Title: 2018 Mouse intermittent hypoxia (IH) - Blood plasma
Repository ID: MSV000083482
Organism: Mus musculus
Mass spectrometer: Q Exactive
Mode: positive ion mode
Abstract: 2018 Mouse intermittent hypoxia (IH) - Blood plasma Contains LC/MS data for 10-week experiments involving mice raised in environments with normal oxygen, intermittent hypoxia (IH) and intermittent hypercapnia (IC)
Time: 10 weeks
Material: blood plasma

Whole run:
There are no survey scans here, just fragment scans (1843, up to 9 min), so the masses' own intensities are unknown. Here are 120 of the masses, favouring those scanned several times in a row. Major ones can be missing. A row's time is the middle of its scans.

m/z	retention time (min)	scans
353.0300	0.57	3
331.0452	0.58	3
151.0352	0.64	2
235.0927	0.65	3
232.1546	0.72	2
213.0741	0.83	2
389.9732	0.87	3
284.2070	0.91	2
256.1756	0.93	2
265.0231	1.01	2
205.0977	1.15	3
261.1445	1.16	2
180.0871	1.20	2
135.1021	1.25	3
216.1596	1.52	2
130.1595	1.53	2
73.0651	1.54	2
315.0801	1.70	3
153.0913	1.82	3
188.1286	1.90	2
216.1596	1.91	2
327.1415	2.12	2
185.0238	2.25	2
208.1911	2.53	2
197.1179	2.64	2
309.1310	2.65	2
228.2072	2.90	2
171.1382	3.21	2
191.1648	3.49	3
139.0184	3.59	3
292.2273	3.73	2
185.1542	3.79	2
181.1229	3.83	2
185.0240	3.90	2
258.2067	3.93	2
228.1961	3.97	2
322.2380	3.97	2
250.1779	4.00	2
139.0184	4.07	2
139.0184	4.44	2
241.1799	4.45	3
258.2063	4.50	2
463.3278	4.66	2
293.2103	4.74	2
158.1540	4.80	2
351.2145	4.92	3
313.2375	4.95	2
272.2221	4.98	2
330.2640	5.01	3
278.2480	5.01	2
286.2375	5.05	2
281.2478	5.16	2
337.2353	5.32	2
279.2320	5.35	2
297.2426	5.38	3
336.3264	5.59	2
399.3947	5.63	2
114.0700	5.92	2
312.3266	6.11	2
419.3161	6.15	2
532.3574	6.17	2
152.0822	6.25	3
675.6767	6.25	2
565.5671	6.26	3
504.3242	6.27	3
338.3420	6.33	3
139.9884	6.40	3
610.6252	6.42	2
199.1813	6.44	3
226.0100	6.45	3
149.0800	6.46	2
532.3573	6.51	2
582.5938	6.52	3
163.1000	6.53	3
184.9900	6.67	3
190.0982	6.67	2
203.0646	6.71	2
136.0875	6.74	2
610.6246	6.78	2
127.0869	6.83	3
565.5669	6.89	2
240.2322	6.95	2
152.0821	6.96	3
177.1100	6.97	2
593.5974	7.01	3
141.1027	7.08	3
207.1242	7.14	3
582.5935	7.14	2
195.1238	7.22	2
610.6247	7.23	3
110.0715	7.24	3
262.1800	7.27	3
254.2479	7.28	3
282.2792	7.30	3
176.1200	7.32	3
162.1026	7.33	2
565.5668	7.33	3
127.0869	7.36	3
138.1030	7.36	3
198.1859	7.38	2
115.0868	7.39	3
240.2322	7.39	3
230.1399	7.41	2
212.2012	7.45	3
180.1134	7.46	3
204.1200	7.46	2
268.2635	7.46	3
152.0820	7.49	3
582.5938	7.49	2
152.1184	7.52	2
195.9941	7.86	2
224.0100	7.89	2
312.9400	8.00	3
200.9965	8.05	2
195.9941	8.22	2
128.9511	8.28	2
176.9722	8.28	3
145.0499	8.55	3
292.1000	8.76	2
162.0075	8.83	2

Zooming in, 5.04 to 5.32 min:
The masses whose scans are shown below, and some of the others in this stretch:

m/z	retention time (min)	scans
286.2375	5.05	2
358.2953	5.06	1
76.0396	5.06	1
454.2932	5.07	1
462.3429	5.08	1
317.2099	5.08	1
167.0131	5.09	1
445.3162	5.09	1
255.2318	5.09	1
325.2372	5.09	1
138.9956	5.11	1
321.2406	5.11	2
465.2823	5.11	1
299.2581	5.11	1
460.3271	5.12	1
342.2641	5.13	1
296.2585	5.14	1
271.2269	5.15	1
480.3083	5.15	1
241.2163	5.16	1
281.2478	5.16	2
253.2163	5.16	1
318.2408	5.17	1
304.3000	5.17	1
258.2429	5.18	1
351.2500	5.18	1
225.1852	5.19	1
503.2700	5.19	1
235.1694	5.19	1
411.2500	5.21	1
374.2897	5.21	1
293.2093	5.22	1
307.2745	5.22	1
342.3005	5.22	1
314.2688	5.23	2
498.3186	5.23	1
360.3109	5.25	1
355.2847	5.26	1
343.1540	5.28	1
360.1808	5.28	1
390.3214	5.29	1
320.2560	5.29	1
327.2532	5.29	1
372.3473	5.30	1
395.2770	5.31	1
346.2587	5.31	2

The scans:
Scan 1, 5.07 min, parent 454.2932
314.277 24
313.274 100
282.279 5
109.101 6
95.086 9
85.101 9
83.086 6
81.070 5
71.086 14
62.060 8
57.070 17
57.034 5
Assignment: Level 3: LPE 16:0 | C21H44NO7P | [M+H]+.
Peaks:
  57.034: C3H5O+
  57.070: C4H9+
  62.060: C2H8NO+
  71.086: C5H11+
  81.070: C6H9+
  83.086: C6H11+
  85.101: C6H13+
  95.086: C7H11+
  109.101: C8H13+
  282.279: C18H36NO+
  313.274: C19H37O3+

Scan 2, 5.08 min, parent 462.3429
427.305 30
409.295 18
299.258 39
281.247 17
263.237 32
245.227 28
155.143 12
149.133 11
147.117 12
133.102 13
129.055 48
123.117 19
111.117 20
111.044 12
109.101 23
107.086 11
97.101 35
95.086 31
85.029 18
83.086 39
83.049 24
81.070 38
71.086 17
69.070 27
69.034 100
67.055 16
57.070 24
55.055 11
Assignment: Ion C24H48NO7+, likely [M+NH4]+ of C24H44O7; structure open. Confidence 0.99.
Candidates for C24H44O7 [M+NH4]+, with the chance of each:
  9-(5-carboxypentanoyloxy)-10-hydroxyoctadecanoic acid, CCCCCCCCC(O)C(CCCCCCCC(=O)O)OC(=O)CCCCC(=O)O: 0.06
  CCCCCCCCC1OC1CCCCCCCC(=O)OCC(O)C1OCC(O)C1O (in silico): 0.04
  CCCCCCCCC1OC1CCCCCCCC(=O)OC(CO)C1OCC(O)C1O (in silico): 0.03
  none of these: 0.87
Peaks:
  55.055: C4H7+
  57.070: C4H9+
  67.055: C5H7+
  69.034: C4H5O+
  69.070: C5H9+
  71.086: C5H11+
  81.070: C6H9+
  83.049: C5H7O+
  83.086: C6H11+
  85.029: C4H5O2+
  95.086: C7H11+
  97.101: C7H13+
  107.086: C8H11+
  109.101: C8H13+
  111.044: C6H7O2+
  111.117: C8H15+
  123.117: C9H15+
  129.055: C6H9O3+
  133.102: C10H13+
  147.117: C11H15+
  149.133: C11H17+
  155.143: C10H19O+
  245.227: C18H29+
  281.247: C18H33O2+
  299.258: C18H35O3+
  409.295: C24H41O5+ loss of 2 H2O + NH3
  427.305: C24H43O6+ loss of H2O + NH3

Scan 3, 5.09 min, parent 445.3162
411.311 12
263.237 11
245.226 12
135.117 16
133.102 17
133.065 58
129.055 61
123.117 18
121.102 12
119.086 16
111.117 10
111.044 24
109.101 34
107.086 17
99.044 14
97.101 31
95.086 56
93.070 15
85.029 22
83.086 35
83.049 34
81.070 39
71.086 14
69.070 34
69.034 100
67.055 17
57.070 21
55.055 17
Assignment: Comes out with scan 2, and the two masses fit one molecule, C24H44O7, as [M+NH4]+ there and [M+H]+ here. That would make the ion C24H45O7+.
Peaks:
  55.055: C4H7+
  57.070: C4H9+
  67.055: C5H7+
  69.034: C4H5O+
  69.070: C5H9+
  71.086: C5H11+
  81.070: C6H9+
  83.049: C5H7O+
  83.086: C6H11+
  85.029: C4H5O2+
  93.070: C7H9+
  95.086: C7H11+
  97.101: C7H13+
  99.044: C5H7O2+
  107.086: C8H11+
  109.101: C8H13+
  111.044: C6H7O2+
  111.117: C8H15+
  119.086: C9H11+
  121.102: C9H13+
  123.117: C9H15+
  129.055: C6H9O3+
  133.065: C9H9O+
  133.102: C10H13+
  135.117: C10H15+
  263.237: C18H31O+

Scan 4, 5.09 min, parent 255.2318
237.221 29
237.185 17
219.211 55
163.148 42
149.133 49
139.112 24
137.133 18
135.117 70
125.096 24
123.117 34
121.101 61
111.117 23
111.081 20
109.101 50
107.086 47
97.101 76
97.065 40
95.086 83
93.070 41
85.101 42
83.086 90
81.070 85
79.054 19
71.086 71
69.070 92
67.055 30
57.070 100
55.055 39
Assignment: Ion formula C16H31O2+; adduct and structure open. Confidence 1.00. Class: Fatty Acyls.
Peaks:
  55.055: C4H7+
  57.070: C4H9+
  67.055: C5H7+
  69.070: C5H9+
  71.086: C5H11+
  79.054: C6H7+
  81.070: C6H9+
  83.086: C6H11+
  85.101: C6H13+
  93.070: C7H9+
  95.086: C7H11+
  97.065: C6H9O+
  97.101: C7H13+
  107.086: C8H11+
  109.101: C8H13+
  111.081: C7H11O+
  111.117: C8H15+
  121.101: C9H13+
  123.117: C9H15+
  125.096: C8H13O+
  135.117: C10H15+
  137.133: C10H17+
  139.112: C9H15O+
  219.211: C16H27+ loss of 2 H2O
  237.221: C16H29O+ loss of H2O

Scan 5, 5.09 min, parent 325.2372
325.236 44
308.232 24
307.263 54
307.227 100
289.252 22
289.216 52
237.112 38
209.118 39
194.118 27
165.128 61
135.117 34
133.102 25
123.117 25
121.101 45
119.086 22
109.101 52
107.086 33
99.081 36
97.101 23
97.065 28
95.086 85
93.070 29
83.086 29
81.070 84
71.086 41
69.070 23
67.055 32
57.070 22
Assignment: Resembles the [M+H-H2O]+ spectrum of FA 18:2;O (m/z 279.2319); the precursor differs by +CH2O2. 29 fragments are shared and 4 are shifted. That gives C19H33O4+. The scaffold is a hypothesis.
Peaks:
  57.070: C4H9+
  67.055: C5H7+
  69.070: C5H9+
  71.086: C5H11+
  81.070: C6H9+
  83.086: C6H11+
  93.070: C7H9+
  95.086: C7H11+
  97.065: C6H9O+
  97.101: C7H13+
  99.081: C6H11O+
  107.086: C8H11+
  109.101: C8H13+
  119.086: C9H11+
  121.101: C9H13+
  123.117: C9H15+
  133.102: C10H13+
  135.117: C10H15+
  165.128: C11H17O+
  209.118: C12H17O3+
  289.216: C19H29O2+ loss of 2 H2O
  307.227: C19H31O3+ loss of H2O
  325.236: precursor

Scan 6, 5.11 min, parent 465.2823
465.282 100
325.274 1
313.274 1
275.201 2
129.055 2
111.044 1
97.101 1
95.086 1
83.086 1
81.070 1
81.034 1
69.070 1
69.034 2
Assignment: Ion C24H42NaO7+, likely [M+Na]+ of C24H42O7; structure open. Another ion of the same compound would help confirm this. Confidence 0.91.
Peaks:
  69.034: C4H5O+
  69.070: C5H9+
  81.034: C5H5O+
  81.070: C6H9+
  83.086: C6H11+
  95.086: C7H11+
  97.101: C7H13+
  111.044: C6H7O2+
  129.055: C6H9O3+
  275.201: C18H27O2+
  313.274: C19H37O3+
  325.274: C20H37O3+
  465.282: precursor

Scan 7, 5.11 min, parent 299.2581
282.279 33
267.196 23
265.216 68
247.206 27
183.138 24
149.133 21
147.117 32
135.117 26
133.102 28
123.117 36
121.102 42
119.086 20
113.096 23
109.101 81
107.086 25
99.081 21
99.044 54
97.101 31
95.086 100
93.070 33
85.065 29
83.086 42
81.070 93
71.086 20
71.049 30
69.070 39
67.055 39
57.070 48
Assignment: Ion formula C18H35O3+; adduct and structure open. Confidence 1.00.
Peaks:
  57.070: C4H9+
  67.055: C5H7+
  69.070: C5H9+
  71.049: C4H7O+
  71.086: C5H11+
  81.070: C6H9+
  83.086: C6H11+
  85.065: C5H9O+
  93.070: C7H9+
  95.086: C7H11+
  97.101: C7H13+
  99.044: C5H7O2+
  99.081: C6H11O+
  107.086: C8H11+
  109.101: C8H13+
  113.096: C7H13O+
  119.086: C9H11+
  121.102: C9H13+
  123.117: C9H15+
  133.102: C10H13+
  135.117: C10H15+
  147.117: C11H15+
  149.133: C11H17+
  183.138: C11H19O2+
  247.206: C17H27O+
  265.216: C17H29O2+

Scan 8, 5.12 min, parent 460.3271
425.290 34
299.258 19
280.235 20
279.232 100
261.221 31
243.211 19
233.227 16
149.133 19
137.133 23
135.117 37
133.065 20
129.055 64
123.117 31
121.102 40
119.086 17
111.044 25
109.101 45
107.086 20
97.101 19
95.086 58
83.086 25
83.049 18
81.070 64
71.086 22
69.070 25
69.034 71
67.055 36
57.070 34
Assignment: Appears at about the same time as scan 6, and the two masses fit one molecule, C24H42O7, as [M+Na]+ there and [M+NH4]+ here. The ion is then C24H46NO7+.
Peaks:
  57.070: C4H9+
  67.055: C5H7+
  69.034: C4H5O+
  69.070: C5H9+
  71.086: C5H11+
  81.070: C6H9+
  83.049: C5H7O+
  83.086: C6H11+
  95.086: C7H11+
  97.101: C7H13+
  107.086: C8H11+
  109.101: C8H13+
  111.044: C6H7O2+
  119.086: C9H11+
  121.102: C9H13+
  123.117: C9H15+
  129.055: C6H9O3+
  133.065: C9H9O+
  135.117: C10H15+
  137.133: C10H17+
  149.133: C11H17+
  233.227: C17H29+
  243.211: C18H27+
  279.232: C18H31O2+
  299.258: C18H35O3+
  425.290: C24H41O6+ loss of H2O + NH3

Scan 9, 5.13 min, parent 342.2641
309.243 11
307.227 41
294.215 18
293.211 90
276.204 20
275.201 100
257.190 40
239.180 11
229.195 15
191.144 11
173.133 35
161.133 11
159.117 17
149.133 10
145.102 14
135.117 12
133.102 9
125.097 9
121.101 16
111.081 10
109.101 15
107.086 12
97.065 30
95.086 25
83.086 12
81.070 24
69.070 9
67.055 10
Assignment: Ion formula C19H36NO4+; adduct and structure open. Confidence 1.00.
Peaks:
  67.055: C5H7+
  69.070: C5H9+
  81.070: C6H9+
  83.086: C6H11+
  95.086: C7H11+
  97.065: C6H9O+
  107.086: C8H11+
  109.101: C8H13+
  111.081: C7H11O+
  121.101: C9H13+
  125.097: C8H13O+
  133.102: C10H13+
  135.117: C10H15+
  145.102: C11H13+
  149.133: C11H17+
  159.117: C12H15+
  161.133: C12H17+
  173.133: C13H17+
  229.195: C17H25+
  239.180: C18H23+
  257.190: C18H25O+
  275.201: C18H27O2+
  293.211: C18H29O3+
  307.227: C19H31O3+ loss of H2O + NH3

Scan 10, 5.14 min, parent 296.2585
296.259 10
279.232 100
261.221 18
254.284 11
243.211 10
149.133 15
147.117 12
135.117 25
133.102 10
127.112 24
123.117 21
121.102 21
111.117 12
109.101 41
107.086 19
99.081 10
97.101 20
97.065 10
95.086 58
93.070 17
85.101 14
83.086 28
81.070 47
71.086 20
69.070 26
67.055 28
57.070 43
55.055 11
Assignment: Ion formula C18H34NO2+; adduct and structure open. Confidence 1.00.
Peaks:
  55.055: C4H7+
  57.070: C4H9+
  67.055: C5H7+
  69.070: C5H9+
  71.086: C5H11+
  81.070: C6H9+
  83.086: C6H11+
  85.101: C6H13+
  93.070: C7H9+
  95.086: C7H11+
  97.065: C6H9O+
  97.101: C7H13+
  99.081: C6H11O+
  107.086: C8H11+
  109.101: C8H13+
  111.117: C8H15+
  121.102: C9H13+
  123.117: C9H15+
  127.112: C8H15O+
  133.102: C10H13+
  135.117: C10H15+
  147.117: C11H15+
  149.133: C11H17+
  243.211: C18H27+ loss of 2 H2O + NH3
  261.221: C18H29O+ loss of H2O + NH3
  279.232: C18H31O2+ loss of NH3
  296.259: precursor

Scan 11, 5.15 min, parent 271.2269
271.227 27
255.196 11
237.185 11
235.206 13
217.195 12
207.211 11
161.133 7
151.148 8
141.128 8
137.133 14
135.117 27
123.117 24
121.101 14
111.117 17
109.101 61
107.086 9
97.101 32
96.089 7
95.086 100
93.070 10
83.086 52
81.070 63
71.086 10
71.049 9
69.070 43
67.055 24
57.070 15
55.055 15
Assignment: Ion formula C16H31O3+; adduct and structure open. Confidence 1.00. Class: Fatty Acyls.
Peaks:
  55.055: C4H7+
  57.070: C4H9+
  67.055: C5H7+
  69.070: C5H9+
  71.049: C4H7O+
  71.086: C5H11+
  81.070: C6H9+
  83.086: C6H11+
  93.070: C7H9+
  95.086: C7H11+
  97.101: C7H13+
  107.086: C8H11+
  109.101: C8H13+
  111.117: C8H15+
  121.101: C9H13+
  123.117: C9H15+
  135.117: C10H15+
  137.133: C10H17+
  141.128: C9H17O+
  151.148: C11H19+
  207.211: C15H27+ loss of CH2O2 + H2O
  217.195: C16H25+ loss of 3 H2O
  235.206: C16H27O+ loss of 2 H2O
  237.185: C15H25O2+
  255.196: C15H27O3+ loss of CH4
  271.227: precursor

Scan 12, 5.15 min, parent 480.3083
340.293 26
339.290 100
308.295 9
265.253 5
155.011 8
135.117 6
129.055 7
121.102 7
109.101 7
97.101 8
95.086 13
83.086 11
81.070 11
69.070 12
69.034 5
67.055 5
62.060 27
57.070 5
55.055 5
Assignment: Fragments are those of a lysophosphatidylethanolamine. Mass fits LPE 18:1, C23H46NO7P, as [M+H]+.
Peaks:
  55.055: C4H7+
  57.070: C4H9+
  62.060: C2H8NO+
  67.055: C5H7+
  69.034: C4H5O+
  69.070: C5H9+
  81.070: C6H9+
  83.086: C6H11+
  95.086: C7H11+
  97.101: C7H13+
  109.101: C8H13+
  121.102: C9H13+
  129.055: C6H9O3+
  135.117: C10H15+
  155.011: C3H8O5P+
  265.253: C18H33O+
  308.295: C20H38NO+
  339.290: C21H39O3+

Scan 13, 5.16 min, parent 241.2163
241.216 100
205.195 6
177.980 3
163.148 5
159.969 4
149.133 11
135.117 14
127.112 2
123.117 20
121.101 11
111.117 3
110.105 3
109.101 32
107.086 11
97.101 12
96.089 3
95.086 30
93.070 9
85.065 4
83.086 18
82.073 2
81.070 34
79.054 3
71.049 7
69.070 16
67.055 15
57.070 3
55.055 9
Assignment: Ion formula C15H29O2+; adduct and structure open. Confidence 0.99.
Peaks:
  55.055: C4H7+
  57.070: C4H9+
  67.055: C5H7+
  69.070: C5H9+
  71.049: C4H7O+
  79.054: C6H7+
  81.070: C6H9+
  83.086: C6H11+
  85.065: C5H9O+
  93.070: C7H9+
  95.086: C7H11+
  97.101: C7H13+
  107.086: C8H11+
  109.101: C8H13+
  111.117: C8H15+
  121.101: C9H13+
  123.117: C9H15+
  127.112: C8H15O+
  163.148: C12H19+
  205.195: C15H25+ loss of 2 H2O
  241.216: precursor

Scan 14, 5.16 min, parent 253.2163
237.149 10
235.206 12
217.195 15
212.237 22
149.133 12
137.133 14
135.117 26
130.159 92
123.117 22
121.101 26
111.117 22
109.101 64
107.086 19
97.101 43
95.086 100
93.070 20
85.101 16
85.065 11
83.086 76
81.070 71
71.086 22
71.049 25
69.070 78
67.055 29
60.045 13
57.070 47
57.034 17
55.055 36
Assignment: Ion formula C16H29O2+; adduct and structure open. Confidence 1.00. Class: Fatty Acyls.
Peaks:
  55.055: C4H7+
  57.034: C3H5O+
  57.070: C4H9+
  67.055: C5H7+
  69.070: C5H9+
  71.049: C4H7O+
  71.086: C5H11+
  81.070: C6H9+
  83.086: C6H11+
  85.065: C5H9O+
  85.101: C6H13+
  93.070: C7H9+
  95.086: C7H11+
  97.101: C7H13+
  107.086: C8H11+
  109.101: C8H13+
  111.117: C8H15+
  121.101: C9H13+
  123.117: C9H15+
  135.117: C10H15+
  137.133: C10H17+
  149.133: C11H17+
  217.195: C16H25+ loss of 2 H2O
  235.206: C16H27O+ loss of H2O

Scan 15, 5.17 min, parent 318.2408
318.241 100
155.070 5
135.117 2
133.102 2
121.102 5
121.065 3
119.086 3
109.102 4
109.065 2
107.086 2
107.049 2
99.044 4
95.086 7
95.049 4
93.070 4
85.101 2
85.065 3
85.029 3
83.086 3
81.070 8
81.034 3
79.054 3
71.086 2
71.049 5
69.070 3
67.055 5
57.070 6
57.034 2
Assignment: Ion formula C18H33NNaO2+; adduct and structure open. Another ion of the same compound would help confirm this. Confidence 0.95.
Peaks:
  57.034: C3H5O+
  57.070: C4H9+
  67.055: C5H7+
  69.070: C5H9+
  71.049: C4H7O+
  71.086: C5H11+
  79.054: C6H7+
  81.034: C5H5O+
  81.070: C6H9+
  83.086: C6H11+
  85.029: C4H5O2+
  85.065: C5H9O+
  85.101: C6H13+
  93.070: C7H9+
  95.049: C6H7O+
  95.086: C7H11+
  99.044: C5H7O2+
  107.049: C7H7O+
  107.086: C8H11+
  109.065: C7H9O+
  109.102: C8H13+
  119.086: C9H11+
  121.065: C8H9O+
  121.102: C9H13+
  133.102: C10H13+
  135.117: C10H15+
  318.241: precursor

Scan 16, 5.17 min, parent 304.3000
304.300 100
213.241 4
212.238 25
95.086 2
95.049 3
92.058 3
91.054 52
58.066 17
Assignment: [M]+ of C21H38N: Benzododecinium, CCCCCCCCCCCC[N+](C)(C)Cc1ccccc1, or an isomer much like it. Confidence 0.94. Class: Benzene and substituted derivatives.
Peaks:
  58.066: C3H8N+
  91.054: C7H7+
  95.086: C7H11+
  212.238: C14H30N+ loss of C7H8
  304.300: precursor

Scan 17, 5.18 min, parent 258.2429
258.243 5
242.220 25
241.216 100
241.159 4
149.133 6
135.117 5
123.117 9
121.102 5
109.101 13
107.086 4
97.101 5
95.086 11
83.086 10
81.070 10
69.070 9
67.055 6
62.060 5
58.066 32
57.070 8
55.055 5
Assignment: Ion formula C15H32NO2+; adduct and structure open. Confidence 1.00.
Peaks:
  55.055: C4H7+
  57.070: C4H9+
  58.066: C3H8N+
  62.060: C2H8NO+
  67.055: C5H7+
  69.070: C5H9+
  81.070: C6H9+
  83.086: C6H11+
  95.086: C7H11+
  97.101: C7H13+
  107.086: C8H11+
  109.101: C8H13+
  121.102: C9H13+
  123.117: C9H15+
  135.117: C10H15+
  241.216: C15H29O2+ loss of NH3
  258.243: precursor

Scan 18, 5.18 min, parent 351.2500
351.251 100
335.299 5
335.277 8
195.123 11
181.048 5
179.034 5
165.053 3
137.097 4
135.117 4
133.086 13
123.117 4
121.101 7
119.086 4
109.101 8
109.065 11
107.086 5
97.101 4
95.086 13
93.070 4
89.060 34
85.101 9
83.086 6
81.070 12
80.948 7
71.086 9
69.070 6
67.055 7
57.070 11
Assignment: Ion C19H36NaO4+, likely [M+Na]+ of C19H36O4; structure open. Confidence 0.92.
Peaks:
  57.070: C4H9+
  67.055: C5H7+
  69.070: C5H9+
  71.086: C5H11+
  81.070: C6H9+
  83.086: C6H11+
  85.101: C6H13+
  93.070: C7H9+
  95.086: C7H11+
  97.101: C7H13+
  107.086: C8H11+
  109.065: C7H9O+
  109.101: C8H13+
  119.086: C9H11+
  121.101: C9H13+
  123.117: C9H15+
  135.117: C10H15+
  137.097: C9H13O+
  165.053: C7H10NaO3+
  181.048: C7H10NaO4+
  351.251: precursor

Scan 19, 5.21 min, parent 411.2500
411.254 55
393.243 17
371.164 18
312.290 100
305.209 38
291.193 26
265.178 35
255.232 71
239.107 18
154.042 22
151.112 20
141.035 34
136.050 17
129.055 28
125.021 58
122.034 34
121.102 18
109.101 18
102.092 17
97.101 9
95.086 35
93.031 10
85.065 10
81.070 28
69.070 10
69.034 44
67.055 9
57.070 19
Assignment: Ion formula probably C21H40KO5+. Another ion of the same compound would help confirm this.

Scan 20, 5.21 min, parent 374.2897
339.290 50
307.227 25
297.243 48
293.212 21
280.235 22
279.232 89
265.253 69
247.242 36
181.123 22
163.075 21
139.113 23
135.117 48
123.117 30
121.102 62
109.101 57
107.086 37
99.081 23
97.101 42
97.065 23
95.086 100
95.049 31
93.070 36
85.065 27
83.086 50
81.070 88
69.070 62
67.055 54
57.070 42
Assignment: Ion C20H40NO5+, likely [M+NH4]+ of C20H36O5; structure open. Confidence 0.84.
Peaks:
  57.070: C4H9+
  67.055: C5H7+
  69.070: C5H9+
  81.070: C6H9+
  83.086: C6H11+
  85.065: C5H9O+
  93.070: C7H9+
  95.049: C6H7O+
  95.086: C7H11+
  97.065: C6H9O+
  97.101: C7H13+
  99.081: C6H11O+
  107.086: C8H11+
  109.101: C8H13+
  121.102: C9H13+
  123.117: C9H15+
  135.117: C10H15+
  139.113: C9H15O+
  163.075: C10H11O2+
  181.123: C11H17O2+
  247.242: C18H31+
  265.253: C18H33O+
  279.232: C18H31O2+
  293.212: C18H29O3+
  297.243: C18H33O3+ loss of C2H7NO2
  307.227: C19H31O3+

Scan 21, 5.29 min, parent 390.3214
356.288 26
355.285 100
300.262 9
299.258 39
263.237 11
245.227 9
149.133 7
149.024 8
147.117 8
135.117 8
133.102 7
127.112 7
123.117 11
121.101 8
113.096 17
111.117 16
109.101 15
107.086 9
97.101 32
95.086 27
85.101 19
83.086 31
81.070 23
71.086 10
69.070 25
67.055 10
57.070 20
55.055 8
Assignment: Probably MG 18:1;O, C21H40O5, as [M+NH4]+. Confidence 0.71.
Peaks:
  55.055: C4H7+
  57.070: C4H9+
  67.055: C5H7+
  69.070: C5H9+
  71.086: C5H11+
  81.070: C6H9+
  83.086: C6H11+
  85.101: C6H13+
  95.086: C7H11+
  97.101: C7H13+
  107.086: C8H11+
  109.101: C8H13+
  111.117: C8H15+
  113.096: C7H13O+
  121.101: C9H13+
  123.117: C9H15+
  127.112: C8H15O+
  133.102: C10H13+
  135.117: C10H15+
  147.117: C11H15+
  149.133: C11H17+
  245.227: C18H29+
  263.237: C18H31O+
  299.258: C18H35O3+ loss of C3H9NO2
  355.285: C21H39O4+ loss of H2O + NH3

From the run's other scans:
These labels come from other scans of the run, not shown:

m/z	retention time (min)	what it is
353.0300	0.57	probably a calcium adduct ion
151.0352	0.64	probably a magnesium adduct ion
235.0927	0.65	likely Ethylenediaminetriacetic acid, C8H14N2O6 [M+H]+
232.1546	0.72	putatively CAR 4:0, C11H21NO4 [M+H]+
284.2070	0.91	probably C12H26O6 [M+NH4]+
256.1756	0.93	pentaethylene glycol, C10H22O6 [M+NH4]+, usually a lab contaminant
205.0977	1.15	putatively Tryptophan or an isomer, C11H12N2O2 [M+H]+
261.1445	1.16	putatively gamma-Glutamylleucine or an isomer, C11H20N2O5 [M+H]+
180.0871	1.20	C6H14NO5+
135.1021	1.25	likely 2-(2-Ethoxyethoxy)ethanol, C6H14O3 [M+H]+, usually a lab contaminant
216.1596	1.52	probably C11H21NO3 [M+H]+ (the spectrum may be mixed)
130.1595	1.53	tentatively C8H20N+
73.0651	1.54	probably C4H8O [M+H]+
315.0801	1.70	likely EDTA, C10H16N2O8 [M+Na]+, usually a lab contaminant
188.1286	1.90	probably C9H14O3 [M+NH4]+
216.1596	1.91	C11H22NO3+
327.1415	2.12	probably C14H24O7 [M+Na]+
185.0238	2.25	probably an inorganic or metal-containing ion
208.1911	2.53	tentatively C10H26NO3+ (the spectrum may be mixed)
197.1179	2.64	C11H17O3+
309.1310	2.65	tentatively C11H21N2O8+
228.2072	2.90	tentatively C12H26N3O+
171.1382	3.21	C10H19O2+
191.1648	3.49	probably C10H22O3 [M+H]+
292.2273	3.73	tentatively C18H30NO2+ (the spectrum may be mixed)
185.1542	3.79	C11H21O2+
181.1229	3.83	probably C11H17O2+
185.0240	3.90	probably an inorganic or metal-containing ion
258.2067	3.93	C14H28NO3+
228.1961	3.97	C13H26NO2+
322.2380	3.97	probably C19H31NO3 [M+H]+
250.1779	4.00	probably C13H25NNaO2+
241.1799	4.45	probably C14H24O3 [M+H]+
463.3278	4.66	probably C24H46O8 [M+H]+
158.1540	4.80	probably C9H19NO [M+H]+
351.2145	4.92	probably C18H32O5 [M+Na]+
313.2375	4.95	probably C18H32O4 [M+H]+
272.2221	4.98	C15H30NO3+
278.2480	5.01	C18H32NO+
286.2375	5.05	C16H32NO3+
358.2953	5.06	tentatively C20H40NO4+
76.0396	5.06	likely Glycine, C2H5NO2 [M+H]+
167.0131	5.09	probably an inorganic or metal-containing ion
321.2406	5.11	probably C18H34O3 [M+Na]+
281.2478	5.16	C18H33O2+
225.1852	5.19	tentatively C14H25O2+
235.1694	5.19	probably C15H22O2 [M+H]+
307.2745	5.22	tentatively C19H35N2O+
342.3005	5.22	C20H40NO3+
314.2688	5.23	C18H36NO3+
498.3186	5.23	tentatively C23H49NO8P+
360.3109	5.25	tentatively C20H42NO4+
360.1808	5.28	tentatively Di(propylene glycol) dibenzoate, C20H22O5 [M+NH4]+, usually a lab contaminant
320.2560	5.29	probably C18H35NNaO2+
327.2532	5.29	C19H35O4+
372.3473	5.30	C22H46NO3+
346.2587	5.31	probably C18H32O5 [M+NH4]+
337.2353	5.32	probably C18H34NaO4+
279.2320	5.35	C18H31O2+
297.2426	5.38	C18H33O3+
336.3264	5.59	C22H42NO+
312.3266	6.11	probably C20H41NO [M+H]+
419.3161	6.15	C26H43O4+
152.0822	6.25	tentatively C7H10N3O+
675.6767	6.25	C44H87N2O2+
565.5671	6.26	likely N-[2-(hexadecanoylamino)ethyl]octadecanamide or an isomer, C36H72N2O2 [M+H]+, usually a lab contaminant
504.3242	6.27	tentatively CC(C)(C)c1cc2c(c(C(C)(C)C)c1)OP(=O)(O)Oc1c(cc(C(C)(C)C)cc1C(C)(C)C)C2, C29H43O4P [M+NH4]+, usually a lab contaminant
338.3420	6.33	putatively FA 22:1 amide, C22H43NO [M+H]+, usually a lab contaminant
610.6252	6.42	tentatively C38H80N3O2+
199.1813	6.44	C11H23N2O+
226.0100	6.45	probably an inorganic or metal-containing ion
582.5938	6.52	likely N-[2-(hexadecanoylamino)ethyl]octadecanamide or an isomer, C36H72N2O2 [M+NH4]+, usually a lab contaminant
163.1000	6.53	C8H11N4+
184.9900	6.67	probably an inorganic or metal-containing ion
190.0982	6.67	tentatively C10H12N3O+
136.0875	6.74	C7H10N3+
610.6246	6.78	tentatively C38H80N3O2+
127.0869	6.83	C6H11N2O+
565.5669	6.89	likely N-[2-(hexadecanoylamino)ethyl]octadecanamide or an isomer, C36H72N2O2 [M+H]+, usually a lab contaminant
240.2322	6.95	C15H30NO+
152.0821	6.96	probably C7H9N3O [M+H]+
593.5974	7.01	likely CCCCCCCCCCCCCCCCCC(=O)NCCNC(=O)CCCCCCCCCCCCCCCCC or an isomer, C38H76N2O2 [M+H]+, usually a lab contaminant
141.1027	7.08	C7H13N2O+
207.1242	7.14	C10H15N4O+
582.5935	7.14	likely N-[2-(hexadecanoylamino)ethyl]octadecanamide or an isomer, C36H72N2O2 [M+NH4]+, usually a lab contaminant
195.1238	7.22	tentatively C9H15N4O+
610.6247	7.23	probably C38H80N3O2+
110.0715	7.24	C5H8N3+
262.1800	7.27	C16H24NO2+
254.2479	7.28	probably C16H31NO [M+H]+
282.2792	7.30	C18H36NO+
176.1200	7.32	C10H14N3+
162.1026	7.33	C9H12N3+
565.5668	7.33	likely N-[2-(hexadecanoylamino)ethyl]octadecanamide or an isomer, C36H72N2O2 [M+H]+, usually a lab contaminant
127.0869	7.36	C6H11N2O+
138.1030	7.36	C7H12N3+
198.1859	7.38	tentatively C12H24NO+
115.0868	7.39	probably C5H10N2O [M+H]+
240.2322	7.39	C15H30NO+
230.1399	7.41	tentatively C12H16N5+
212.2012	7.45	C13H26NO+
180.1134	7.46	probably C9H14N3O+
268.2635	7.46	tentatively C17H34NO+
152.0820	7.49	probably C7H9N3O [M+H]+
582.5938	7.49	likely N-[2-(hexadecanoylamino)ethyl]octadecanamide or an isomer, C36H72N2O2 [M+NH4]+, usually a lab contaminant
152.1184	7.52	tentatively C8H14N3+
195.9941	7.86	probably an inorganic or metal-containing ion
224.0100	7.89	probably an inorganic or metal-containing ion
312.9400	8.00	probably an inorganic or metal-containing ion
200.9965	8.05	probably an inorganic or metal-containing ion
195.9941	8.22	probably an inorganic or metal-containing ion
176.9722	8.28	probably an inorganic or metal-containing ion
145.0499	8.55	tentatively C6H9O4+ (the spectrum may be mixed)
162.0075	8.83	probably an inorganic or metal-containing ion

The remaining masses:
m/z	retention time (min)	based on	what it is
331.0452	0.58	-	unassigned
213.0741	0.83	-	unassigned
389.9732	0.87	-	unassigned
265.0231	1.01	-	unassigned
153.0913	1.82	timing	probably [M+H-H2O]+ of the molecule that gives 188.1286 (C9H14O3)
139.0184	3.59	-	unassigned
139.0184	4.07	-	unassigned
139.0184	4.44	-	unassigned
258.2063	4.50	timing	probably [M+NH4]+ of the molecule that gives 241.1799 (C14H24O3)
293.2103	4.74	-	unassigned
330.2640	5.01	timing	probably [M+NH4]+ of the molecule that gives 313.2375 (C18H32O4)
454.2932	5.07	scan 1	LPE 16:0, C21H44NO7P [M+H]+
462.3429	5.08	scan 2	probably C24H44O7 [M+NH4]+
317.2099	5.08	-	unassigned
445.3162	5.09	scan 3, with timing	probably [M+H]+ of the molecule that gives 462.3429 (C24H44O7)
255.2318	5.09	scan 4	C16H31O2+
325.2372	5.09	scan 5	C19H33O4+
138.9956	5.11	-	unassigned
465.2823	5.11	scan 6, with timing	probably [M+Na]+ of the molecule that gives 460.3271 (C24H42O7)
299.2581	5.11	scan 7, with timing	probably [M+H]+ of the molecule that gives 321.2406 (C18H34O3)
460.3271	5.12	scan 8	probably C24H42O7 [M+NH4]+
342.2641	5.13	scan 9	C19H36NO4+
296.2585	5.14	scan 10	C18H34NO2+
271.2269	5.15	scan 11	C16H31O3+
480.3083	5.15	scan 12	LPE 18:1, C23H46NO7P [M+H]+
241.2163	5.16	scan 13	C15H29O2+
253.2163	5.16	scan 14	C16H29O2+
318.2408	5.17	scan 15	probably C18H33NNaO2+
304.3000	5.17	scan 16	Benzododecinium or an isomer, C21H38N [M]+, usually a lab contaminant
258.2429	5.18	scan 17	C15H32NO2+
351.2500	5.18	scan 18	probably C19H36O4 [M+Na]+
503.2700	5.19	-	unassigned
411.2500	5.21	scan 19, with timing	probably [M+K]+ of the molecule that gives 390.3214 (likely MG 18:1;O)
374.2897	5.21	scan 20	probably C20H36O5 [M+NH4]+
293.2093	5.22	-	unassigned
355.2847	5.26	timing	probably [M+H-H2O]+ of the molecule that gives 390.3214 (likely MG 18:1;O)
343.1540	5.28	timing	probably [M+H]+ of the molecule that gives 360.1808 (tentatively Di(propylene glycol) dibenzoate), usually a lab contaminant
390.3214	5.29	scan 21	likely MG 18:1;O, C21H40O5 [M+NH4]+
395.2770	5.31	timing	probably [M+Na]+ of the molecule that gives 390.3214 (likely MG 18:1;O)
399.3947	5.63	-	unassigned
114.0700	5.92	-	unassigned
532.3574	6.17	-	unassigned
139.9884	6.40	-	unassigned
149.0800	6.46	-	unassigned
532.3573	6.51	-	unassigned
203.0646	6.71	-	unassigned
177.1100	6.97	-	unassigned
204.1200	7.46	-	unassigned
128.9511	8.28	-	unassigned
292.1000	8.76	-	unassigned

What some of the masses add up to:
- At 1.90 min, 2 masses probably come from one molecule, C9H14O3: 188.1286 [M+NH4]+ and 153.0913 [M+H-H2O]+.
- At 4.45 min, 2 masses probably come from one molecule, C14H24O3: 241.1799 [M+H]+ and 258.2063 [M+NH4]+.
- At 4.95 min, 2 masses probably come from one molecule, C18H32O4: 313.2375 [M+H]+ and 330.2640 [M+NH4]+.
- At 5.08 min, 2 masses probably come from one molecule, C24H44O7: 462.3429 [M+NH4]+ and 445.3162 [M+H]+.
- At 5.11 min, 2 masses probably come from one molecule, C18H34O3: 321.2406 [M+Na]+ and 299.2581 [M+H]+.
- At 5.12 min, 2 masses probably come from one molecule, C24H42O7: 460.3271 [M+NH4]+ and 465.2823 [M+Na]+.
- At 5.28 min, 2 masses probably come from one molecule, tentatively Di(propylene glycol) dibenzoate (C20H22O5), usually a lab contaminant: 360.1808 [M+NH4]+ and 343.1540 [M+H]+.
- At 5.29 min, 4 masses probably come from one molecule, likely MG 18:1;O (C21H40O5): 390.3214 [M+NH4]+, 395.2770 [M+Na]+, 411.2500 [M+K]+ and 355.2847 [M+H-H2O]+.